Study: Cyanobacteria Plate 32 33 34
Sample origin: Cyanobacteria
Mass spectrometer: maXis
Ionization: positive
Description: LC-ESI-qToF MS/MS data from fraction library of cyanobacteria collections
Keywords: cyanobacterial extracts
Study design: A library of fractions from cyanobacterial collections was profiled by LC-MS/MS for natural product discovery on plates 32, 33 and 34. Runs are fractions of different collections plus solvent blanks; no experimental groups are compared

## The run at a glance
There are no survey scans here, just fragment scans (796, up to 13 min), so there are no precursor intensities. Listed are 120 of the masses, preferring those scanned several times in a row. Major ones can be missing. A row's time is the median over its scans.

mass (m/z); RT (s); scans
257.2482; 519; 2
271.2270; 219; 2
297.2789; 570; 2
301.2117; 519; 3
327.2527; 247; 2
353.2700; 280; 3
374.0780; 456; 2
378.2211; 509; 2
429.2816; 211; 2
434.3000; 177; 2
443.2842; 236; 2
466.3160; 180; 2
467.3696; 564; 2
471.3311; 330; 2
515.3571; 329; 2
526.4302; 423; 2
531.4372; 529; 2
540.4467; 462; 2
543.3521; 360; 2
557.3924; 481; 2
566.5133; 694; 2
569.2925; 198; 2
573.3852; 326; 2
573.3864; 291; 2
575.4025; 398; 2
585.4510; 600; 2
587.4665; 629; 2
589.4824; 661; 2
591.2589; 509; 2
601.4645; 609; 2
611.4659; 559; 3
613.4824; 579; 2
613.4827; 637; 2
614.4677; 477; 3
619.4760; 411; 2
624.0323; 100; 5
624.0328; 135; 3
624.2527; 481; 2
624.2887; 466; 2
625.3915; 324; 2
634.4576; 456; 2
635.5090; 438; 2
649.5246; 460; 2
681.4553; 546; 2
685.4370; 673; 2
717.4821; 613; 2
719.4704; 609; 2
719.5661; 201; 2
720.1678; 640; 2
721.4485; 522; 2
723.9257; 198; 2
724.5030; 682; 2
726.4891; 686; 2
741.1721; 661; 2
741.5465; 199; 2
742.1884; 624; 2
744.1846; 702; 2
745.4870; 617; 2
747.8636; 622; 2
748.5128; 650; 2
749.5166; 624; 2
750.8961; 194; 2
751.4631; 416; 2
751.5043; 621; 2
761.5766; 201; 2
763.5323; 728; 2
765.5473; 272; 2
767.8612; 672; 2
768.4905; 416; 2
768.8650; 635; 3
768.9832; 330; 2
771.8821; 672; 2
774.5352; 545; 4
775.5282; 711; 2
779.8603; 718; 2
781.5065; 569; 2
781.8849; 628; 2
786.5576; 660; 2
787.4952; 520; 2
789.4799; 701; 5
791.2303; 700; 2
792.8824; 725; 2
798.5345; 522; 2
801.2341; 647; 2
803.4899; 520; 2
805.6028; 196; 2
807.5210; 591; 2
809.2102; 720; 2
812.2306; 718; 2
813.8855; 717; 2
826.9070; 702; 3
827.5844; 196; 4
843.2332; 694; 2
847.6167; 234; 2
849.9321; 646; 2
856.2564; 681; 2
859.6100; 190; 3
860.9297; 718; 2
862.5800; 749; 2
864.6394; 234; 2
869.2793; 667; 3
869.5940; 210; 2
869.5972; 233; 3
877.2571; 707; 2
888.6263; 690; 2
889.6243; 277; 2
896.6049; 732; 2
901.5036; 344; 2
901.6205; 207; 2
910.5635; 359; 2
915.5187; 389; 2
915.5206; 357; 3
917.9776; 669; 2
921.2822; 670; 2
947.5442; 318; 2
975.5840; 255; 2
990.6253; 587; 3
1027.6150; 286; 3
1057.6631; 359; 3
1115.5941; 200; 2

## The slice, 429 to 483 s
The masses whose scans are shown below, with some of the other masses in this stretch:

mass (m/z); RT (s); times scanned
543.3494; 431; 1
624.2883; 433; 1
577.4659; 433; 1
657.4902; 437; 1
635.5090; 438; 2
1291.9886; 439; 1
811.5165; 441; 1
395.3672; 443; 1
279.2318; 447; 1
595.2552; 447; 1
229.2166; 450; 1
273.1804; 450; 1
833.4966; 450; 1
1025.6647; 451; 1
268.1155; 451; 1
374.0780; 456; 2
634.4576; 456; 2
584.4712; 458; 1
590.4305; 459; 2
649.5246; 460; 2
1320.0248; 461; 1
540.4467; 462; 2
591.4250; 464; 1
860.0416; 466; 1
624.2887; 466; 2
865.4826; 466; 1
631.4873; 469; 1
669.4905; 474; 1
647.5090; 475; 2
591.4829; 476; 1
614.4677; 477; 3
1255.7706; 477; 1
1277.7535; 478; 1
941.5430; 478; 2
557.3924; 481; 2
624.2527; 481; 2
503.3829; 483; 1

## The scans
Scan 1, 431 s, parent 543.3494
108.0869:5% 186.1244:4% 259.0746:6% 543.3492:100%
Ion formula probably C27H52NaO9+. Another ion of the same compound would help confirm this.

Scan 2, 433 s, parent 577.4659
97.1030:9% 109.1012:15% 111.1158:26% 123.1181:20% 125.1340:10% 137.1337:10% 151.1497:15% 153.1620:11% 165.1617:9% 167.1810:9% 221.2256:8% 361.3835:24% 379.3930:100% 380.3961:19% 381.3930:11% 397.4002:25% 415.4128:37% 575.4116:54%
Neutral losses: C6H10O5 to 415.4128, C6H12O6 to 397.4002. Fragments with one fitting formula: 111.1158 C8H15+, 109.1012 C8H13+. No confident formula. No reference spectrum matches.

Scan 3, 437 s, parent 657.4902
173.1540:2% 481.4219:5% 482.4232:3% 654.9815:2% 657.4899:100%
C35H70NaO9+; most likely C35H70O9 as [M+Na]+. No structure assigned. Another ion of the same compound would help confirm this.
Peaks: 173.1540: C10H21O2+ | 657.4899: C35H70NaO9+ precursor

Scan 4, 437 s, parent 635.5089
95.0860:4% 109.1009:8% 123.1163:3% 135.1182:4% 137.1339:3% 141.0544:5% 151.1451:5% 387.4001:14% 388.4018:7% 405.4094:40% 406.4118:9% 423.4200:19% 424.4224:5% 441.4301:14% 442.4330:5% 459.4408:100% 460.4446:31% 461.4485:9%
Elutes with scan 3, and together they fit one molecule, C35H70O9, as [M+Na]+ there and [M+H]+ here. So this ion is probably C35H71O9+.
Peaks: 95.0860: C7H11+ | 109.1009: C8H13+ | 141.0544: C7H9O3+ | 423.4200: C28H55O2+ | 441.4301: C28H57O3+ | 459.4408: C28H59O4+

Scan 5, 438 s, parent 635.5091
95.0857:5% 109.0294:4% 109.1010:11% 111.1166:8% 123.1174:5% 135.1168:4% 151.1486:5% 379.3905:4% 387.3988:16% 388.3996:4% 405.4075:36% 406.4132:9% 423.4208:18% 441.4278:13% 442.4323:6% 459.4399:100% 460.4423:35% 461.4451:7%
Comes out with scan 3, and the two masses fit one molecule, C35H70O9, as [M+Na]+ there and [M+H]+ here. The ion is then C35H71O9+.
Peaks: 95.0857: C7H11+ | 109.1010: C8H13+ | 111.1166: C8H15+ | 123.1174: C9H15+ | 135.1168: C10H15+ | 151.1486: C11H19+ | 423.4208: C28H55O2+ | 441.4278: C28H57O3+ | 459.4399: C28H59O4+

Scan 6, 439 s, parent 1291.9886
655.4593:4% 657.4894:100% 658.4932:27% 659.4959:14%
Elutes with scan 3, and the two masses fit one molecule, C35H70O9, as [M+Na]+ there and [2M+Na]+ here. So this ion is probably C70H140NaO18+.

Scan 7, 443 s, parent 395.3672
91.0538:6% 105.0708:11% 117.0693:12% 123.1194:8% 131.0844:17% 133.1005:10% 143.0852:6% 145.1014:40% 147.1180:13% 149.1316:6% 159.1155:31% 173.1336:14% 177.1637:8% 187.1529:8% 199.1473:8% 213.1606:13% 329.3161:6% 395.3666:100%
Ion formula probably C29H47+.
Peaks: 91.0538: C7H7+ | 105.0708: C8H9+ | 117.0693: C9H9+ | 131.0844: C10H11+ | 133.1005: C10H13+ | 143.0852: C11H11+ | 145.1014: C11H13+ | 149.1316: C11H17+ | 177.1637: C13H21+ | 199.1473: C15H19+ | 395.3666: C29H47+ precursor
Possible structures (probability): Ikshusterol, CCC(CCC(C)C1CCC2C3C(O)C=C4CC(O)CCC4(C)C3CCC12C)C(C)C as [M+H-2H2O]+ 19% | Stigmast-4-ene-3,6-diol, CCC(CCC(C)C1CCC2C3CC(O)C4=CC(O)CCC4(C)C3CCC12C)C(C)C as [M+H-2H2O]+ 4% | CCC(CCC(C)C1CCC2C3C=CC4=CC=CCC4(C)C3CCC12C)C(C)C as [M+H]+ 4% | other 73%

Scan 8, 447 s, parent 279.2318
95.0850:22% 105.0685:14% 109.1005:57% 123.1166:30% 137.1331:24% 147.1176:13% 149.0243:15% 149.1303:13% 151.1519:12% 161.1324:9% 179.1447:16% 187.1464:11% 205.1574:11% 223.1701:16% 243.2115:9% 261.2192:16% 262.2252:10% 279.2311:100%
Ion formula C18H31O2+; adduct and structure open.
Peaks: 95.0850: C7H11+ | 109.1005: C8H13+ | 123.1166: C9H15+ | 137.1331: C10H17+ | 147.1176: C11H15+ | 161.1324: C12H17+ | 205.1574: C14H21O+ | 223.1701: C14H23O2+ | 243.2115: C18H27+ | 279.2311: C18H31O2+ precursor

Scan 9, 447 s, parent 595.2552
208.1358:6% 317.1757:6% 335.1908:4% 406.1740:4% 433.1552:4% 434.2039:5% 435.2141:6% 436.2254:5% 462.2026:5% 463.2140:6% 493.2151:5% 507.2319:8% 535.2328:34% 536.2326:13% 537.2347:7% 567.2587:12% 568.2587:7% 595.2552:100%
Ion formula probably C34H35N4O6+. This scan alone may not settle the call.
Peaks: 406.1740: C23H24N3O4+ | 433.1552: C28H21N2O3+ | 435.2141: C27H31O5+ | 462.2026: C26H28N3O5+ | 463.2140: C29H27N4O2+ | 493.2151: C31H29N2O4+ | 535.2328: C32H31N4O4+ | 536.2326: C33H32N2O5+• | 567.2587: C33H35N4O5+ | 595.2552: C34H35N4O6+ precursor
Possible structures for C34H34N4O6 [M+H]+ (probability): C=CC1=C(C)C(=O)N2CCc3c([nH]c(C=c4[nH]c5c(c4CCC(=O)O)CCC4=C(CC)C(=O)N=C4C=5)c3CCC(=O)O)C=C12 7% | C=C(O)c1c(C)c2[nH]c1=CC1=C(C)C(=C(C)O)C(=N1)C=C1N=C(C=C3N=C(C=2)C(C)=C3CCC(=O)O)C(CCC(=O)O)=C1C 5% | other 88%

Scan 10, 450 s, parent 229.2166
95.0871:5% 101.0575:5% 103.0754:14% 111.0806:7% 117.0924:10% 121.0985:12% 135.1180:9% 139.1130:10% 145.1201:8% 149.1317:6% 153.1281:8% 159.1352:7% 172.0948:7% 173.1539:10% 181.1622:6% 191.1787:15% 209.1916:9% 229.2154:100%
Ion formula C14H29O2+; adduct and structure open. This scan alone may not settle the call.

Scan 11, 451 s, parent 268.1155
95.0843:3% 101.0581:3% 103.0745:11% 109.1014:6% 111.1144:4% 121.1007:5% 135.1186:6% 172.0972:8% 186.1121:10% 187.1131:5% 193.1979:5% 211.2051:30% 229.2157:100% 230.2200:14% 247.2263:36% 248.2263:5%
Fragments with one fitting formula: 172.0972 C8H14NO3+, 109.1014 C8H13+. No confident formula. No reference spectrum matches.

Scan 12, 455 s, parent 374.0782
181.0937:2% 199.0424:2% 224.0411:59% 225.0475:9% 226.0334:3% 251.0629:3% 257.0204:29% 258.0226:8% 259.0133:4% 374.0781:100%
C21H16N3S2+; most likely C21H15N3S2 as [M+H]+. No structure assigned.
Peaks: 224.0411: C13H8N2S+• | 225.0475: C13H9N2S+ | 251.0629: C15H11N2S+ | 257.0204: C13H9N2S2+ | 374.0781: C21H16N3S2+ precursor

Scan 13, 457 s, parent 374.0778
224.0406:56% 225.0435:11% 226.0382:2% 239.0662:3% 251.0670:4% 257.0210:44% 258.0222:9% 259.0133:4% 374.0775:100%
C21H16N3S2+; most likely C21H15N3S2 as [M+H]+. No structure assigned.
Peaks: 224.0406: C13H8N2S+• | 257.0210: C13H9N2S2+ | 374.0775: C21H16N3S2+ precursor

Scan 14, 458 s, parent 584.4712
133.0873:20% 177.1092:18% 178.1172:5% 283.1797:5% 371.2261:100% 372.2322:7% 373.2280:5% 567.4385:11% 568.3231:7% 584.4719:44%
C30H66NO9+; most likely C30H62O9 as [M+NH4]+. No structure assigned. This scan alone may not settle the call.
Peaks: 371.2261: C16H35O9+ | 584.4719: C30H66NO9+ precursor
Possible structures for C30H62O9 [M+NH4]+ (probability): CCCCCCCCCCCCCCOCCOCCOCCOCCOCCOCCOCCOCCO 31% | CCCCCCCCCCCCC(C)OCCOCCOCCOCCOCCOCCOCCOCCO (in silico) 3% | other 66%

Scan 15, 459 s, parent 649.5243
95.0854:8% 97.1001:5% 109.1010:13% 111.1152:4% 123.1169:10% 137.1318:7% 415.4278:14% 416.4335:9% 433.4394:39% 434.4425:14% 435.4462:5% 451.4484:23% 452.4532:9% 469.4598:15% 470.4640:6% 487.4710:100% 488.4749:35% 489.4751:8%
C36H73O9+; most likely C36H72O9 as [M+H]+. No structure assigned. Class: Fatty Acyls.
Peaks: 95.0854: C7H11+ | 97.1001: C7H13+ | 109.1010: C8H13+ | 123.1169: C9H15+ | 137.1318: C10H17+ | 451.4484: C30H59O2+ | 469.4598: C30H61O3+ | 487.4710: C30H63O4+
Possible structures for C36H72O9 [M+H]+ (probability): 1-(O-glucopyranosyl)-(1,3R,27S,29R)-triacontanetetrol, CC(O)CC(O)CCCCCCCCCCCCCCCCCCCCCCCC(O)CCOC1OC(CO)C(O)C(O)C1O 44% | other 56%

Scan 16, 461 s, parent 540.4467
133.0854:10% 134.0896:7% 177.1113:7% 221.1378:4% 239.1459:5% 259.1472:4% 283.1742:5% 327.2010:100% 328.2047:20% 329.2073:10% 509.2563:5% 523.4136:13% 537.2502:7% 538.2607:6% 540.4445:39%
C28H62NO8+; most likely C28H58O8 as [M+NH4]+. No structure assigned. This scan alone may not settle the call.
Peaks: 283.1742: C12H27O7+ | 327.2010: C14H31O8+ | 540.4445: C28H62NO8+ precursor
Possible structures for C28H58O8 [M+NH4]+ (probability): CCCCCCCCCCCCCCOCCOCCOCCOCCOCCOCCOCCO 19% | CCCCCCCCCCCCC(C)OCCOCCOCCOCCOCCOCCOCCO (in silico) 4% | other 77%

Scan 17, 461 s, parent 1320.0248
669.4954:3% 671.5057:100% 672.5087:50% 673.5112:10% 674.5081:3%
Appears at about the same time as scan 15, and together they fit one molecule, C36H72O9, as [M+H]+ there and [2M+Na]+ here. That would make the ion C72H144NaO18+.

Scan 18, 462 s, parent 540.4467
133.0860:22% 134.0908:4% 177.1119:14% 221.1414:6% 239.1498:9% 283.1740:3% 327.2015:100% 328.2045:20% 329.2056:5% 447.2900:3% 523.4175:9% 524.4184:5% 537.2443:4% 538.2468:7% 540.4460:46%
C28H62NO8+; most likely C28H58O8 as [M+NH4]+. No structure assigned.
Peaks: 239.1498: C10H23O6+ | 327.2015: C14H31O8+ | 523.4175: C28H59O8+ | 524.4184: C27H58NO8+ | 540.4460: C28H62NO8+ precursor
Possible structures for C28H58O8 [M+NH4]+ (probability): CCCCCCCCCCCCCCOCCOCCOCCOCCOCCOCCOCCO 10% | CCCCCCCCCCCCC(C)OCCOCCOCCOCCOCCOCCOCCO (in silico) 4% | other 86%

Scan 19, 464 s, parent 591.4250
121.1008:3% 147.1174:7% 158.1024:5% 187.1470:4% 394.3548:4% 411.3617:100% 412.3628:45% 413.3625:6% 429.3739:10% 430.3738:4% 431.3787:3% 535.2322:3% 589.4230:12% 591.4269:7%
C35H59O7+; most likely C35H58O7 as [M+H]+. No structure assigned.
Peaks: 147.1174: C11H15+ | 187.1470: C14H19+ | 411.3617: C29H47O+ | 413.3625: C25H49O4+ | 429.3739: C29H49O2+
Possible structures for C35H58O7 [M+H]+ (probability): CCC(CCC(C)C1CCC2C3C(=O)C=C4CC(OC5OC(CO)C(O)C(O)C5O)CCC4(C)C3CCC12C)C(C)C 47% | other 53%

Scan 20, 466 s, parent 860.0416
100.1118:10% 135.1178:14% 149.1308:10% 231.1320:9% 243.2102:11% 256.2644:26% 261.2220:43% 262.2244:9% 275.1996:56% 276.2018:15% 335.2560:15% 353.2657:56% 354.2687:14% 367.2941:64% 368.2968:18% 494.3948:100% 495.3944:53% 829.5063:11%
Fragments with one fitting formula: 135.1178 C10H15+, 100.1118 C6H14N+. No confident formula. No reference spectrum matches.

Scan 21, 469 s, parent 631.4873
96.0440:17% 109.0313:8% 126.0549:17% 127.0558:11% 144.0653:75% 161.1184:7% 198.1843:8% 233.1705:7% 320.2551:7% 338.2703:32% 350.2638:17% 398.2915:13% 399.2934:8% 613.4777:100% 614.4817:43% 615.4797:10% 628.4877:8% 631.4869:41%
Neutral losses: H2O to 613.4777. Fragments with one fitting formula: 144.0653 C6H10NO3+. No confident formula. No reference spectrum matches.

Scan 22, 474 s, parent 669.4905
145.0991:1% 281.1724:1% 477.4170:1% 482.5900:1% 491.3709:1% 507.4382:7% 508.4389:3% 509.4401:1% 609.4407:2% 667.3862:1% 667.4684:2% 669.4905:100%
C36H70NaO9+; most likely C36H70O9 as [M+Na]+. No structure assigned. Another ion of the same compound would help confirm this.
Peaks: 281.1724: C14H26NaO4+ | 477.4170: C27H57O6+ | 491.3709: C28H52NaO5+ | 507.4382: C30H60NaO4+ | 669.4905: C36H70NaO9+ precursor

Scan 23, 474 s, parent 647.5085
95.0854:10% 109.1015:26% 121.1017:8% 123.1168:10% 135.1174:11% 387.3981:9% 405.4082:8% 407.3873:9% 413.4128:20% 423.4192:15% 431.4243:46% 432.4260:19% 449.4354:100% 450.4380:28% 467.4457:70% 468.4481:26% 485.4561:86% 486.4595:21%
Appears at about the same time as scan 22, and together they fit one molecule, C36H70O9, as [M+Na]+ there and [M+H]+ here. So this ion is probably C36H71O9+.
Peaks: 95.0854: C7H11+ | 109.1015: C8H13+ | 121.1017: C9H13+ | 123.1168: C9H15+ | 135.1174: C10H15+ | 405.4082: C28H53O+ | 407.3873: C27H51O2+ | 423.4192: C28H55O2+ | 449.4354: C30H57O2+ | 467.4457: C30H59O3+ | 485.4561: C30H61O4+

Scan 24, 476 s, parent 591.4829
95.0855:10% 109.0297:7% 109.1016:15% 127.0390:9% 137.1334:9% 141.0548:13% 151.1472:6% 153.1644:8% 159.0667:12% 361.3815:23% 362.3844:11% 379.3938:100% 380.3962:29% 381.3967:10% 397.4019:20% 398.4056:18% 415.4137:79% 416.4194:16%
C33H67O8+; most likely C33H66O8 as [M+H]+. No structure assigned. Class: Fatty Acyls.
Peaks: 95.0855: C7H11+ | 109.1016: C8H13+ | 127.0390: C6H7O3+ | 137.1334: C10H17+ | 141.0548: C7H9O3+ | 151.1472: C11H19+ | 153.1644: C11H21+ | 379.3938: C26H51O+ | 397.4019: C26H53O2+ | 415.4137: C26H55O3+

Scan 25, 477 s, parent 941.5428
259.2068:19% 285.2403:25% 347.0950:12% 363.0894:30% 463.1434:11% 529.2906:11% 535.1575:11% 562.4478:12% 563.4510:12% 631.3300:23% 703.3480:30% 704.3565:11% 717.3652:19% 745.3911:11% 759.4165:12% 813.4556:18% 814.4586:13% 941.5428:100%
No confident formula. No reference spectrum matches.

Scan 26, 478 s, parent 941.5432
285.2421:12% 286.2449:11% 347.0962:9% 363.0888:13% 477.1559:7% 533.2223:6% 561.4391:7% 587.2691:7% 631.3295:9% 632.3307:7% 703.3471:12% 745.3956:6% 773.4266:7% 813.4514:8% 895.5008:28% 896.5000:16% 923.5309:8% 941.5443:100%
Neutral losses: H2O to 923.5309, C2H6O to 895.5008. No confident formula. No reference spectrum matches.

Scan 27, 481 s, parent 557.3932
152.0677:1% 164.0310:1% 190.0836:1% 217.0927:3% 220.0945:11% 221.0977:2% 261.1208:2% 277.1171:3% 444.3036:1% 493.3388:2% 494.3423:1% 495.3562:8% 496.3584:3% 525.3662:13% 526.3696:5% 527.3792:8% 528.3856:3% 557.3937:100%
C31H54N2NaO5+; most likely C31H54N2O5 as [M+Na]+. No structure assigned.
Peaks: 152.0677: C6H11NNaO2+ | 164.0310: C6H7NNaO3+ | 190.0836: C9H13NNaO2+ | 220.0945: C10H15NNaO3+ | 261.1208: C12H18N2NaO3+ | 525.3662: C30H50N2NaO4+ | 527.3792: C30H52N2NaO4+ | 557.3937: C31H54N2NaO5+ precursor
Possible structures for C31H54N2O5 [M+Na]+ (probability): CCCCCCCCCC(C)=CC(CC=CCCC(=O)N(C)C(COC)C(=O)N1CCCC1C(C)=O)OC 33% | other 67%

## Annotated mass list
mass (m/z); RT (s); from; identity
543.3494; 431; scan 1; tentatively C27H52NaO9+
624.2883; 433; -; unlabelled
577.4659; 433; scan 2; unlabelled
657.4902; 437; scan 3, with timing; probably [M+Na]+ of the molecule that gives 635.5090 (C35H70O9)
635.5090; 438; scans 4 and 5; probably C35H70O9 [M+H]+
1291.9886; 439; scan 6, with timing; probably [2M+Na]+ of the molecule that gives 635.5090 (C35H70O9)
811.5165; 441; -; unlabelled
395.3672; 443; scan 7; tentatively C29H47+
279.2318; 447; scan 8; C18H31O2+
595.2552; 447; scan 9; tentatively C34H35N4O6+
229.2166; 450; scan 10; probably C14H29O2+
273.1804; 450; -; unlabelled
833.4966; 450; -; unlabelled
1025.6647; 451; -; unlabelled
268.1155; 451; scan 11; unlabelled
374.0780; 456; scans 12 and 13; probably C21H15N3S2 [M+H]+
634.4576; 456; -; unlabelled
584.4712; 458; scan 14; probably C30H62O9 [M+NH4]+
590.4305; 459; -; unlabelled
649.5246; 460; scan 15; probably C36H72O9 [M+H]+
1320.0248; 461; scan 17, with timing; probably [2M+Na]+ of the molecule that gives 649.5246 (C36H72O9)
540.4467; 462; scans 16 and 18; probably C28H58O8 [M+NH4]+
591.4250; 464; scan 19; probably C35H58O7 [M+H]+
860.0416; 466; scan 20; unlabelled
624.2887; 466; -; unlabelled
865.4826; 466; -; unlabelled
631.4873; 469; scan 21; unlabelled
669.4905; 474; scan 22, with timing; probably [M+Na]+ of the molecule that gives 647.5090 (C36H70O9)
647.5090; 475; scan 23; probably C36H70O9 [M+H]+
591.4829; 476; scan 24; probably C33H66O8 [M+H]+
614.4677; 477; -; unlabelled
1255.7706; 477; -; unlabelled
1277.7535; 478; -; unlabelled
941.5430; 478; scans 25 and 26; unlabelled
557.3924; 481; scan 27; probably C31H54N2O5 [M+Na]+
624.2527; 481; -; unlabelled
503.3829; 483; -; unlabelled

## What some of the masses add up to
- At 438 s, 3 masses probably come from one molecule, C35H70O9: 635.5090 [M+H]+, 657.4902 [M+Na]+ and 1291.9886 [2M+Na]+.
- At 460 s, 2 masses probably come from one molecule, C36H72O9: 649.5246 [M+H]+ and 1320.0248 [2M+Na]+.
- At 475 s, 2 masses probably come from one molecule, C36H70O9: 647.5090 [M+H]+ and 669.4905 [M+Na]+.